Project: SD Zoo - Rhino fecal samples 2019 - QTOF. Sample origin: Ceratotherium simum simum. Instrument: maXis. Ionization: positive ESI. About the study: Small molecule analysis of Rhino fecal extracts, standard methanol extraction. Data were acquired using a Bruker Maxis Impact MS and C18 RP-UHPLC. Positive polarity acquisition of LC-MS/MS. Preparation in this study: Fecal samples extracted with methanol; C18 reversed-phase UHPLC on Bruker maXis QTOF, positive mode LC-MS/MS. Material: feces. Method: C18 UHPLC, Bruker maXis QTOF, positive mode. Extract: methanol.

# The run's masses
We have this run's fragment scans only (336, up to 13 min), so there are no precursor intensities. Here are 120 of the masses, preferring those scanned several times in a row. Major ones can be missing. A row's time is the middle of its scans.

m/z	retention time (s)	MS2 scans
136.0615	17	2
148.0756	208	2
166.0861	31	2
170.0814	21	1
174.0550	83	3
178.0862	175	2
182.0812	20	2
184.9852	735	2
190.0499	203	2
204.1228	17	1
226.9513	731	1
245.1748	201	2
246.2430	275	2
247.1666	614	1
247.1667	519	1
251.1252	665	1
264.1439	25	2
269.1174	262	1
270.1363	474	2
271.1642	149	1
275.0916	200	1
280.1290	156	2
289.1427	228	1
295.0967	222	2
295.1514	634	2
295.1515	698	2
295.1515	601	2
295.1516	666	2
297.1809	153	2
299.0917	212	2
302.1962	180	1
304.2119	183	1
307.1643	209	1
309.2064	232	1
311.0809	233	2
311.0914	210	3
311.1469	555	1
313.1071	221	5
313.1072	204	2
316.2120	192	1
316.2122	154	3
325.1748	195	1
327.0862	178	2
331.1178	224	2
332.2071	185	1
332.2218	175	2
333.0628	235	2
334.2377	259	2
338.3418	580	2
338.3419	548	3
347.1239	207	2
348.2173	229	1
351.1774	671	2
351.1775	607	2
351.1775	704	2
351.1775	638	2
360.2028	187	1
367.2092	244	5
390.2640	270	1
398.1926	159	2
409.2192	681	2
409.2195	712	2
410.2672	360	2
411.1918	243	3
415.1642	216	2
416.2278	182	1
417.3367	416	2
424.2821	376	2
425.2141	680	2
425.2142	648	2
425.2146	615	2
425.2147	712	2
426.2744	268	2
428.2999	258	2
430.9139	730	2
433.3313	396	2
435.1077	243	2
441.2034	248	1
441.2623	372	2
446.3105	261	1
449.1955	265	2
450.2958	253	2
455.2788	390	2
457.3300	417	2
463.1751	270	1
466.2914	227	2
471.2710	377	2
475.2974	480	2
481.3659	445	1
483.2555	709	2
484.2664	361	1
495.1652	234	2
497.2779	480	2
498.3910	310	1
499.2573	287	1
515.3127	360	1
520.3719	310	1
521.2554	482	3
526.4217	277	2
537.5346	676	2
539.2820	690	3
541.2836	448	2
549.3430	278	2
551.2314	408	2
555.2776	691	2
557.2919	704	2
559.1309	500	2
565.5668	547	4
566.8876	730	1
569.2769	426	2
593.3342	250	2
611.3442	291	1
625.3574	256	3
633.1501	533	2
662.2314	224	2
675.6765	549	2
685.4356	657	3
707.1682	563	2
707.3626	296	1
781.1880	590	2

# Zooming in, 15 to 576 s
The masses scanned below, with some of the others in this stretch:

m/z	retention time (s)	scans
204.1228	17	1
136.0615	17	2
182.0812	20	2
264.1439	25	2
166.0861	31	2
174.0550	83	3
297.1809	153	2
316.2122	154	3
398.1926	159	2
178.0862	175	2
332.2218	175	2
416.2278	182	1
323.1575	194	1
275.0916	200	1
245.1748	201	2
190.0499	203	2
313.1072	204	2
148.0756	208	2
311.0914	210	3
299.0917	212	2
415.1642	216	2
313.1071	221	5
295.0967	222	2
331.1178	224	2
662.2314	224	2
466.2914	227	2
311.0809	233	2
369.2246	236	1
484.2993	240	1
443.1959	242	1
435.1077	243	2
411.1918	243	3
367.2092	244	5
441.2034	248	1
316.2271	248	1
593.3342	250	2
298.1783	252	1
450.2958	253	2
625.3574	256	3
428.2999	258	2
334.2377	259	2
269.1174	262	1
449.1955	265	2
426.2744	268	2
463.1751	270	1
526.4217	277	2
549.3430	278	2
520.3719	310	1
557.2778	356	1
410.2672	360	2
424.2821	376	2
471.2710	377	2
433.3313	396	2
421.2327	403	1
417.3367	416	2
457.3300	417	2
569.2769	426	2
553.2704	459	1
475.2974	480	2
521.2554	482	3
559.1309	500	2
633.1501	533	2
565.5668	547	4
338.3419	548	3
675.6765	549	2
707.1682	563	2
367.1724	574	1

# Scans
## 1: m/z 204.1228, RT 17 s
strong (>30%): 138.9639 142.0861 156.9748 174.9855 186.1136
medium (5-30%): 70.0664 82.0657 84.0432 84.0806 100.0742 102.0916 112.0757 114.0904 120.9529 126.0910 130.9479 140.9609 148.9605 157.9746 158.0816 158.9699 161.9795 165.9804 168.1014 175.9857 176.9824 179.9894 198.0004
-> The ion is C9H18NO4+. Much of the strong signal is not assigned to this ion.

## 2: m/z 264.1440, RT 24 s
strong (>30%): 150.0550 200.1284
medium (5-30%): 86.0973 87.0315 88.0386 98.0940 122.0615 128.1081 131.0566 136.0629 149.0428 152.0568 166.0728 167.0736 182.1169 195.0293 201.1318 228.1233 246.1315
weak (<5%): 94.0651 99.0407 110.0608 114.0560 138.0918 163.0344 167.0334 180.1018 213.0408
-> Ion C11H22NO6+, likely [M+H]+ of C11H21NO6; structure open. This scan alone may not settle the call. Confidence 0.92.
Peaks:
  86.0973 = C5H12N+
  88.0386 = C3H6NO2+
  94.0651 = C6H8N+
  110.0608 = C6H8NO+
  138.0918 = C8H12NO+
  150.0550 = C8H8NO2+
  182.1169 = C10H16NO2+
  200.1284 = C10H18NO3+ (loss of CH2O2 + H2O)
  228.1233 = C11H18NO4+ (loss of 2 H2O)
Candidates for C11H21NO6 [M+H]+, with the chance of each:
  0.17 CC(C)CC(NCC(=O)C(O)C(O)CO)C(=O)O
  0.15 CC(C)CC(NCC1(O)OCC(O)C1O)C(=O)O (in silico)
  0.68 not listed

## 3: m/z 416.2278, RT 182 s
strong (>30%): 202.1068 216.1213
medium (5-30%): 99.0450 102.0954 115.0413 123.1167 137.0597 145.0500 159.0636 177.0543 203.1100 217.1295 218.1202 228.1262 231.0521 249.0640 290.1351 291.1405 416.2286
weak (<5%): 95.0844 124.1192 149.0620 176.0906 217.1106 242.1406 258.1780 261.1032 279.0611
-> Ion C20H34NO8+, likely [M+H]+ of C20H33NO8; structure open. This scan alone may not settle the call. Confidence 0.76.
Peaks:
  123.1167 = C9H15+
  137.0597 = C8H9O2+
  145.0500 = C6H9O4+
  176.0906 = C7H14NO4+
  177.0543 = C10H9O3+
  202.1068 = C9H16NO4+
  416.2286 = precursor
Candidates for C20H33NO8 [M+H]+, with the chance of each:
  0.10 COC(=O)CCC(=O)OCCN1C(C)(C)CC(OC(=O)CCC(=O)O)CC1(C)C (in silico)
  0.90 not listed

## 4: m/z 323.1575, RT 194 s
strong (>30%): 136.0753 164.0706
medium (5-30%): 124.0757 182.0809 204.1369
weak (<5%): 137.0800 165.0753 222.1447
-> Small ions: 136.0753 C8H10NO+, 124.0757 C7H10NO+. Often a marker: 136.0753 (tyrosine immonium); isomers are possible.

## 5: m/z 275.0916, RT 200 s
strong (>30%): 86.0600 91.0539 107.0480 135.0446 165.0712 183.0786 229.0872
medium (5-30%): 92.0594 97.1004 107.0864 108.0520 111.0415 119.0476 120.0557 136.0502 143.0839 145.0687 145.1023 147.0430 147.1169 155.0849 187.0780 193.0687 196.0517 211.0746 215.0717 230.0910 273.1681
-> Ion formula probably C15H15O5+. This ion alone may not settle the call.

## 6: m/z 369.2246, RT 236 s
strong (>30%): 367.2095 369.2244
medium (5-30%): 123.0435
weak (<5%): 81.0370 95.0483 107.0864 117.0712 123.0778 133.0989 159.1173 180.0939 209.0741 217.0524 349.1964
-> Ion formula probably C18H34NaO6+.

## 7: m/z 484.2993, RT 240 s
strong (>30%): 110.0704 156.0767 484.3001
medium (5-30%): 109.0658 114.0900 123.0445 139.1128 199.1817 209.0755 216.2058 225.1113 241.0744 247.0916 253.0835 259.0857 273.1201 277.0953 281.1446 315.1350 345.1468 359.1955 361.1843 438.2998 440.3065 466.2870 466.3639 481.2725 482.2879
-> Mass differences fit H2O to 466.2870. Small ions: 156.0767 C6H10N3O2+, 123.0445 C7H7O2+.

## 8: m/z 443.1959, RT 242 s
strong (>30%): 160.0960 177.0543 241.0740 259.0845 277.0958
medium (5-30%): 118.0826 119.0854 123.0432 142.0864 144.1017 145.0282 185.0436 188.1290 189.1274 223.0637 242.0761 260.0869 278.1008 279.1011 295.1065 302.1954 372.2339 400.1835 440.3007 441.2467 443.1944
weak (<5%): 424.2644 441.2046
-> Small ions: 144.1017 C7H14NO2+, 142.0864 C7H12NO2+, 119.0854 C9H11+.

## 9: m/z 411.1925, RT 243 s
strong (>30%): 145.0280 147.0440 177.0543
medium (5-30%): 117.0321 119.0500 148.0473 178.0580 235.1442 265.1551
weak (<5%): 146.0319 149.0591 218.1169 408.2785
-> Likely COc1cc(C=CC(=O)NCCCCNC(=O)C=Cc2ccc(O)cc2)ccc1O (C23H26N2O5, [M+H]+). Confidence 0.72.
Peaks:
  119.0500 = C8H7O+ (*C=Cc1ccc(O)cc1)
  145.0280 = C9H5O2+
  147.0440 = C9H7O2+ coumaroyl acylium
  149.0591 = C9H9O2+
  177.0543 = C10H9O3+ feruloyl acylium
  218.1169 = C13H16NO2+ (*CCCCNC(=O)C=Cc1ccc(O)cc1)
  235.1442 = C13H19N2O2+ (*NCCCCNC(=O)C=Cc1ccc(O)cc1)
  265.1551 = C14H21N2O3+
Candidates for C23H26N2O5 [M+H]+, with the chance of each:
  0.72 COc1cc(C=CC(=O)NCCCCNC(=O)C=Cc2ccc(O)cc2)ccc1O
  0.04 Coumaroyl feruloylputrescine, COc1cc(C=CC(=O)N(CCCCN)C(=O)C=Cc2ccc(O)cc2)ccc1O
  0.24 not listed

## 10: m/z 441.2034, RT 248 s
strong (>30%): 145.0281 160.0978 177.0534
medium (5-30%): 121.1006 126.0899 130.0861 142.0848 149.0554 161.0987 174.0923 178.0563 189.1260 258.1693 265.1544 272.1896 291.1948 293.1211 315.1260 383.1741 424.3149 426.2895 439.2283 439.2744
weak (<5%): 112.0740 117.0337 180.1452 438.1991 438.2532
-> Ion formula probably C24H29N2O6+.

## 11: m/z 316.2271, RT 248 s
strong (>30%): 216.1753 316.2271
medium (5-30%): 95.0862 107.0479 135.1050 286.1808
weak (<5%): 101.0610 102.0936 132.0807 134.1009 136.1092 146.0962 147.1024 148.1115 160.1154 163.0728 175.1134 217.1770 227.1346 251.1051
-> Ion C20H30NO2+, likely [M+H]+ of C20H29NO2; structure open. This scan alone may not settle the call. Confidence 0.82.
Peaks:
  95.0862 = C7H11+
  132.0807 = C9H10N+
  146.0962 = C10H12N+
  148.1115 = C10H14N+
  216.1753 = C15H22N+
  286.1808 = C18H24NO2+ (loss of C2H6)
  316.2271 = precursor

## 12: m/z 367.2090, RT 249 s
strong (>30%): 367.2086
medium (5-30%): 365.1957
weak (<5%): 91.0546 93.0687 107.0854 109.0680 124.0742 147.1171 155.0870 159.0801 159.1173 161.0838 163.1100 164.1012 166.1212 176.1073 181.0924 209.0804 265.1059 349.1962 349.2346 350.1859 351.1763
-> Ion formula probably C18H32NaO6+. This scan alone may not settle the call.

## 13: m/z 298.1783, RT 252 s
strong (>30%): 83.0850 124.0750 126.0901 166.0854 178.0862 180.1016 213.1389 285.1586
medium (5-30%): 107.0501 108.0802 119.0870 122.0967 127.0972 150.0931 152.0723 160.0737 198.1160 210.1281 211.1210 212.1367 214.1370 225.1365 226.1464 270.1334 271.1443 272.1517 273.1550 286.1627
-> Small ions: 127.0972 C5H11N4+, 122.0967 C8H12N+, 108.0802 C7H10N+, 83.0850 C6H11+.

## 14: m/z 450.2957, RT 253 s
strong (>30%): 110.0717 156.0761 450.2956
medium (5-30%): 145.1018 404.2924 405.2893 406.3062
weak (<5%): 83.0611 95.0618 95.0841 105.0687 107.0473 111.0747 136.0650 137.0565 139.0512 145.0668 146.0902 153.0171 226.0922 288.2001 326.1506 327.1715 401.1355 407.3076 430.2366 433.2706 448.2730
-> Ion C24H40N3O5+, likely [M+H]+ of C24H39N3O5; structure open. Confidence 0.75.
Peaks:
  83.0611 = C4H7N2+
  110.0717 = C5H8N3+
  137.0565 = C3H9N2O4+
  145.1018 = C11H13+
  156.0761 = C6H10N3O2+
  406.3062 = C23H40N3O3+ (loss of CO2)
  433.2706 = C24H37N2O5+ (loss of NH3)
  450.2956 = precursor

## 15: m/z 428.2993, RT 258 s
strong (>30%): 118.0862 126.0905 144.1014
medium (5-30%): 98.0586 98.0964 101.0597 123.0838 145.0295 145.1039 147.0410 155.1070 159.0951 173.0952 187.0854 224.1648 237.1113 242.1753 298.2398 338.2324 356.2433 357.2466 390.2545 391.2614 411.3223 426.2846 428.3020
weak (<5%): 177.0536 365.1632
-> Ion formula probably C23H42NO6+. Confidence 0.77.
Peaks:
  98.0964 = C6H12N+
  101.0597 = C5H9O2+
  118.0862 = C5H12NO2+
  126.0905 = C7H12NO+
  144.1014 = C7H14NO2+
  155.1070 = C9H15O2+
  173.0952 = C12H13O+
  177.0536 = C10H9O3+
  224.1648 = C13H22NO2+
  242.1753 = C13H24NO3+
  338.2324 = C19H32NO4+ (loss of C4H10O2)
  356.2433 = C19H34NO5+ (loss of C4H8O)
  428.3020 = precursor

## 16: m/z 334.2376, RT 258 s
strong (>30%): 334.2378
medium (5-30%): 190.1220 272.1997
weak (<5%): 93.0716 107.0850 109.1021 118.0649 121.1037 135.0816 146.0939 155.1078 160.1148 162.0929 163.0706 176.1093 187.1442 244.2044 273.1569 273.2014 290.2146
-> The ion is C20H32NO3+.

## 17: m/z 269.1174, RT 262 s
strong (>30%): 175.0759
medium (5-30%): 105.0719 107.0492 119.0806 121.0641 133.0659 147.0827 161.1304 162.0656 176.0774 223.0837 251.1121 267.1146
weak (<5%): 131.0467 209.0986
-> Ion C17H17O3+, likely [M+H]+ of C17H16O3; structure open. This scan alone may not settle the call. Confidence 0.70.
Peaks:
  107.0492 = C7H7O+
  121.0641 = C8H9O+
  175.0759 = C11H11O2+ (loss of C6H6O)
Candidates for C17H18O4 [M+H-H2O]+, with the chance of each:
  0.19 Diphenolic acid, CC(CCC(=O)O)(c1ccc(O)cc1)c1ccc(O)cc1
  0.81 not listed

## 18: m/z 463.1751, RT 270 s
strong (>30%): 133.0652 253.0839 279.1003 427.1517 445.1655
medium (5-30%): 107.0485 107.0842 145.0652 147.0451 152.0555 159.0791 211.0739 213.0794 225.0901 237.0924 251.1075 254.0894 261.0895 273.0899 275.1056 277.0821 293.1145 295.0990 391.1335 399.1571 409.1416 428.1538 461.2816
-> The ion is C27H27O7+.

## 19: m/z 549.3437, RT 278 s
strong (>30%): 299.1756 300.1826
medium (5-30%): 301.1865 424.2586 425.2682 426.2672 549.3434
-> Formula candidates: C32H45N4O4+, score 0.15.

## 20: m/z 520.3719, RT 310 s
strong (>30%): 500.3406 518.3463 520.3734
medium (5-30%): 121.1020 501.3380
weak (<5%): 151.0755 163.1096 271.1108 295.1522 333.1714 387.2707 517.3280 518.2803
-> Ion formula probably C27H51N3NaO5+. This ion alone may not settle the call. Much of the strong signal is not assigned to this ion.

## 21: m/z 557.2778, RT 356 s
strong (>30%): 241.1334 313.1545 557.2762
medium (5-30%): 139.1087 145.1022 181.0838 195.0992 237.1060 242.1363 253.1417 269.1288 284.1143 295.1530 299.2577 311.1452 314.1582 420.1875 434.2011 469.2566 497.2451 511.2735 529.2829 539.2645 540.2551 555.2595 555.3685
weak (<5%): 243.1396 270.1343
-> Ion C32H37N4O5+, likely [M+H]+ of C32H36N4O5; structure open. This scan alone may not settle the call. Confidence 0.71.
Peaks:
  181.0838 = C8H11N3O2+•
  195.0992 = C9H13N3O2+•
  241.1334 = C15H17N2O+
  269.1288 = C16H17N2O2+
  295.1530 = C16H23O5+
  313.1545 = C18H21N2O3+
  539.2645 = C32H35N4O4+ (loss of H2O)
  557.2762 = precursor

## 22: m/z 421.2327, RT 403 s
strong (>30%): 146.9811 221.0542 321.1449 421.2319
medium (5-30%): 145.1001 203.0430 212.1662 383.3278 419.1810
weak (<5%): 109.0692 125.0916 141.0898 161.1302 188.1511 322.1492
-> Ion C18H39NaO7P+, likely [M+Na]+ of C18H39O7P; structure open.

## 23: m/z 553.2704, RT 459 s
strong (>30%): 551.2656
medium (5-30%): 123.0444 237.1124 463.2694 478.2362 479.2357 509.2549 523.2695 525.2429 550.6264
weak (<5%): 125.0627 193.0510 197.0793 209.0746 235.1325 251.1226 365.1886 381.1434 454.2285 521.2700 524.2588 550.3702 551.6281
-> Mass differences fit C2H5NO2 to 478.2362. Small ions: 123.0444 C7H7O2+.

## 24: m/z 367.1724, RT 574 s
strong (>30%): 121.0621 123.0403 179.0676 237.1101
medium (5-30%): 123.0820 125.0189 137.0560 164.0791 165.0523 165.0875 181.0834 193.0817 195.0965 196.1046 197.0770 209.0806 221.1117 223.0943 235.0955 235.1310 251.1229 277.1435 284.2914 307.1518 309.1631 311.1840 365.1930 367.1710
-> Ion C17H28NaO7+, likely [M+Na]+ of C17H28O7; structure open. This scan alone may not settle the call. Confidence 0.78.
Peaks:
  121.0621 = C6H10NaO+
  165.0523 = C7H10NaO3+
  165.0875 = C8H14NaO2+
  179.0676 = C8H12NaO3+
  181.0834 = C8H14NaO3+
  209.0806 = C11H13O4+
  223.0943 = C10H16NaO4+
  235.1310 = C12H20NaO3+
  237.1101 = C11H18NaO4+
  277.1435 = C16H21O4+
  307.1518 = C15H24NaO5+ (loss of C2H4O2)
  367.1710 = precursor

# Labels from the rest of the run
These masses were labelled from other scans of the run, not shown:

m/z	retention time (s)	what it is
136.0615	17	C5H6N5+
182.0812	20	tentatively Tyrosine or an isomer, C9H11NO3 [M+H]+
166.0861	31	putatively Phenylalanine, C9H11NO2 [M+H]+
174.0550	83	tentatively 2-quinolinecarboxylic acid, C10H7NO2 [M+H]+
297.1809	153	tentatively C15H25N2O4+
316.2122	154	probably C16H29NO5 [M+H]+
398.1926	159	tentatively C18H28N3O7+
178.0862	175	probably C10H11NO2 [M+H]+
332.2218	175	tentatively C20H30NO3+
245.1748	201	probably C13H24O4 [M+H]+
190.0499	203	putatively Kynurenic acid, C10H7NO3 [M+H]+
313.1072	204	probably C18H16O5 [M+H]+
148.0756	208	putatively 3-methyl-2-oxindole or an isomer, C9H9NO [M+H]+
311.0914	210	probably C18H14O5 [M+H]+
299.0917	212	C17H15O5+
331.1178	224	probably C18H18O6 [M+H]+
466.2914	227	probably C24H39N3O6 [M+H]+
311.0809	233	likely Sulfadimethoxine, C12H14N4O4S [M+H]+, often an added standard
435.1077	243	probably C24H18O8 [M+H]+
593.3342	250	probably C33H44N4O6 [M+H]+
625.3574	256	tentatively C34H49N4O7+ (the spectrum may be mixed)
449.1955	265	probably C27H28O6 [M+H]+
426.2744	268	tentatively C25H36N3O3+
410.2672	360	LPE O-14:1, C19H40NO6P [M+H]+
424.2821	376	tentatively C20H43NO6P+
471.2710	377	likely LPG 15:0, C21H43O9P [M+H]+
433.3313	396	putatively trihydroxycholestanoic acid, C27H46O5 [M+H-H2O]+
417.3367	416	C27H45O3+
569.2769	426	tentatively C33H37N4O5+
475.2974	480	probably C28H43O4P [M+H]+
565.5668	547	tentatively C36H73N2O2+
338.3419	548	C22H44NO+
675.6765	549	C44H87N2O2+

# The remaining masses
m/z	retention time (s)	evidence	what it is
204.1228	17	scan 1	probably C9H18NO4+ (the spectrum may be mixed)
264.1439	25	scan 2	probably C11H21NO6 [M+H]+
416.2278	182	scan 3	probably C20H33NO8 [M+H]+
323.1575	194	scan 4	unknown
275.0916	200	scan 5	tentatively C15H15O5+
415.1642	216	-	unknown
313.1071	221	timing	probably [M+H-H2O]+ of the molecule that gives 331.1178 (C18H18O6)
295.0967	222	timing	probably [M+H-2H2O]+ of the molecule that gives 331.1178 (C18H18O6)
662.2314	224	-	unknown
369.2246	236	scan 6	tentatively C18H34NaO6+
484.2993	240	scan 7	unknown
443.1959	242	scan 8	unknown
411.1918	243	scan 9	likely COc1cc(C=CC(=O)NCCCCNC(=O)C=Cc2ccc(O)cc2)ccc1O, C23H26N2O5 [M+H]+
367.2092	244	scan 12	tentatively C18H32NaO6+
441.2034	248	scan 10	tentatively C24H29N2O6+
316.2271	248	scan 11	probably C20H29NO2 [M+H]+
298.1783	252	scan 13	unknown
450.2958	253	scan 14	probably C24H39N3O5 [M+H]+
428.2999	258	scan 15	tentatively C23H42NO6+
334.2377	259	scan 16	probably C20H32NO3+
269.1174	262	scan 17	probably C17H16O3 [M+H]+
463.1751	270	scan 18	probably C27H27O7+
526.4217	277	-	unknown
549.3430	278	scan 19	unknown
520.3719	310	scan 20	tentatively C27H51N3NaO5+ (the spectrum may be mixed)
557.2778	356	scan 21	probably C32H36N4O5 [M+H]+
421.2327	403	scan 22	probably C18H39O7P [M+Na]+
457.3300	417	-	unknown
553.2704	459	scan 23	unknown
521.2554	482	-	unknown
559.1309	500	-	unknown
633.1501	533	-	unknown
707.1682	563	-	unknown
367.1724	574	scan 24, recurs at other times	probably C17H28O7 [M+Na]+ (perhaps background, or a peak's tail)

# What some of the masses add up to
- At 224 s, 3 masses probably come from one molecule, C18H18O6: 331.1178 [M+H]+, 313.1071 [M+H-H2O]+ and 295.0967 [M+H-2H2O]+.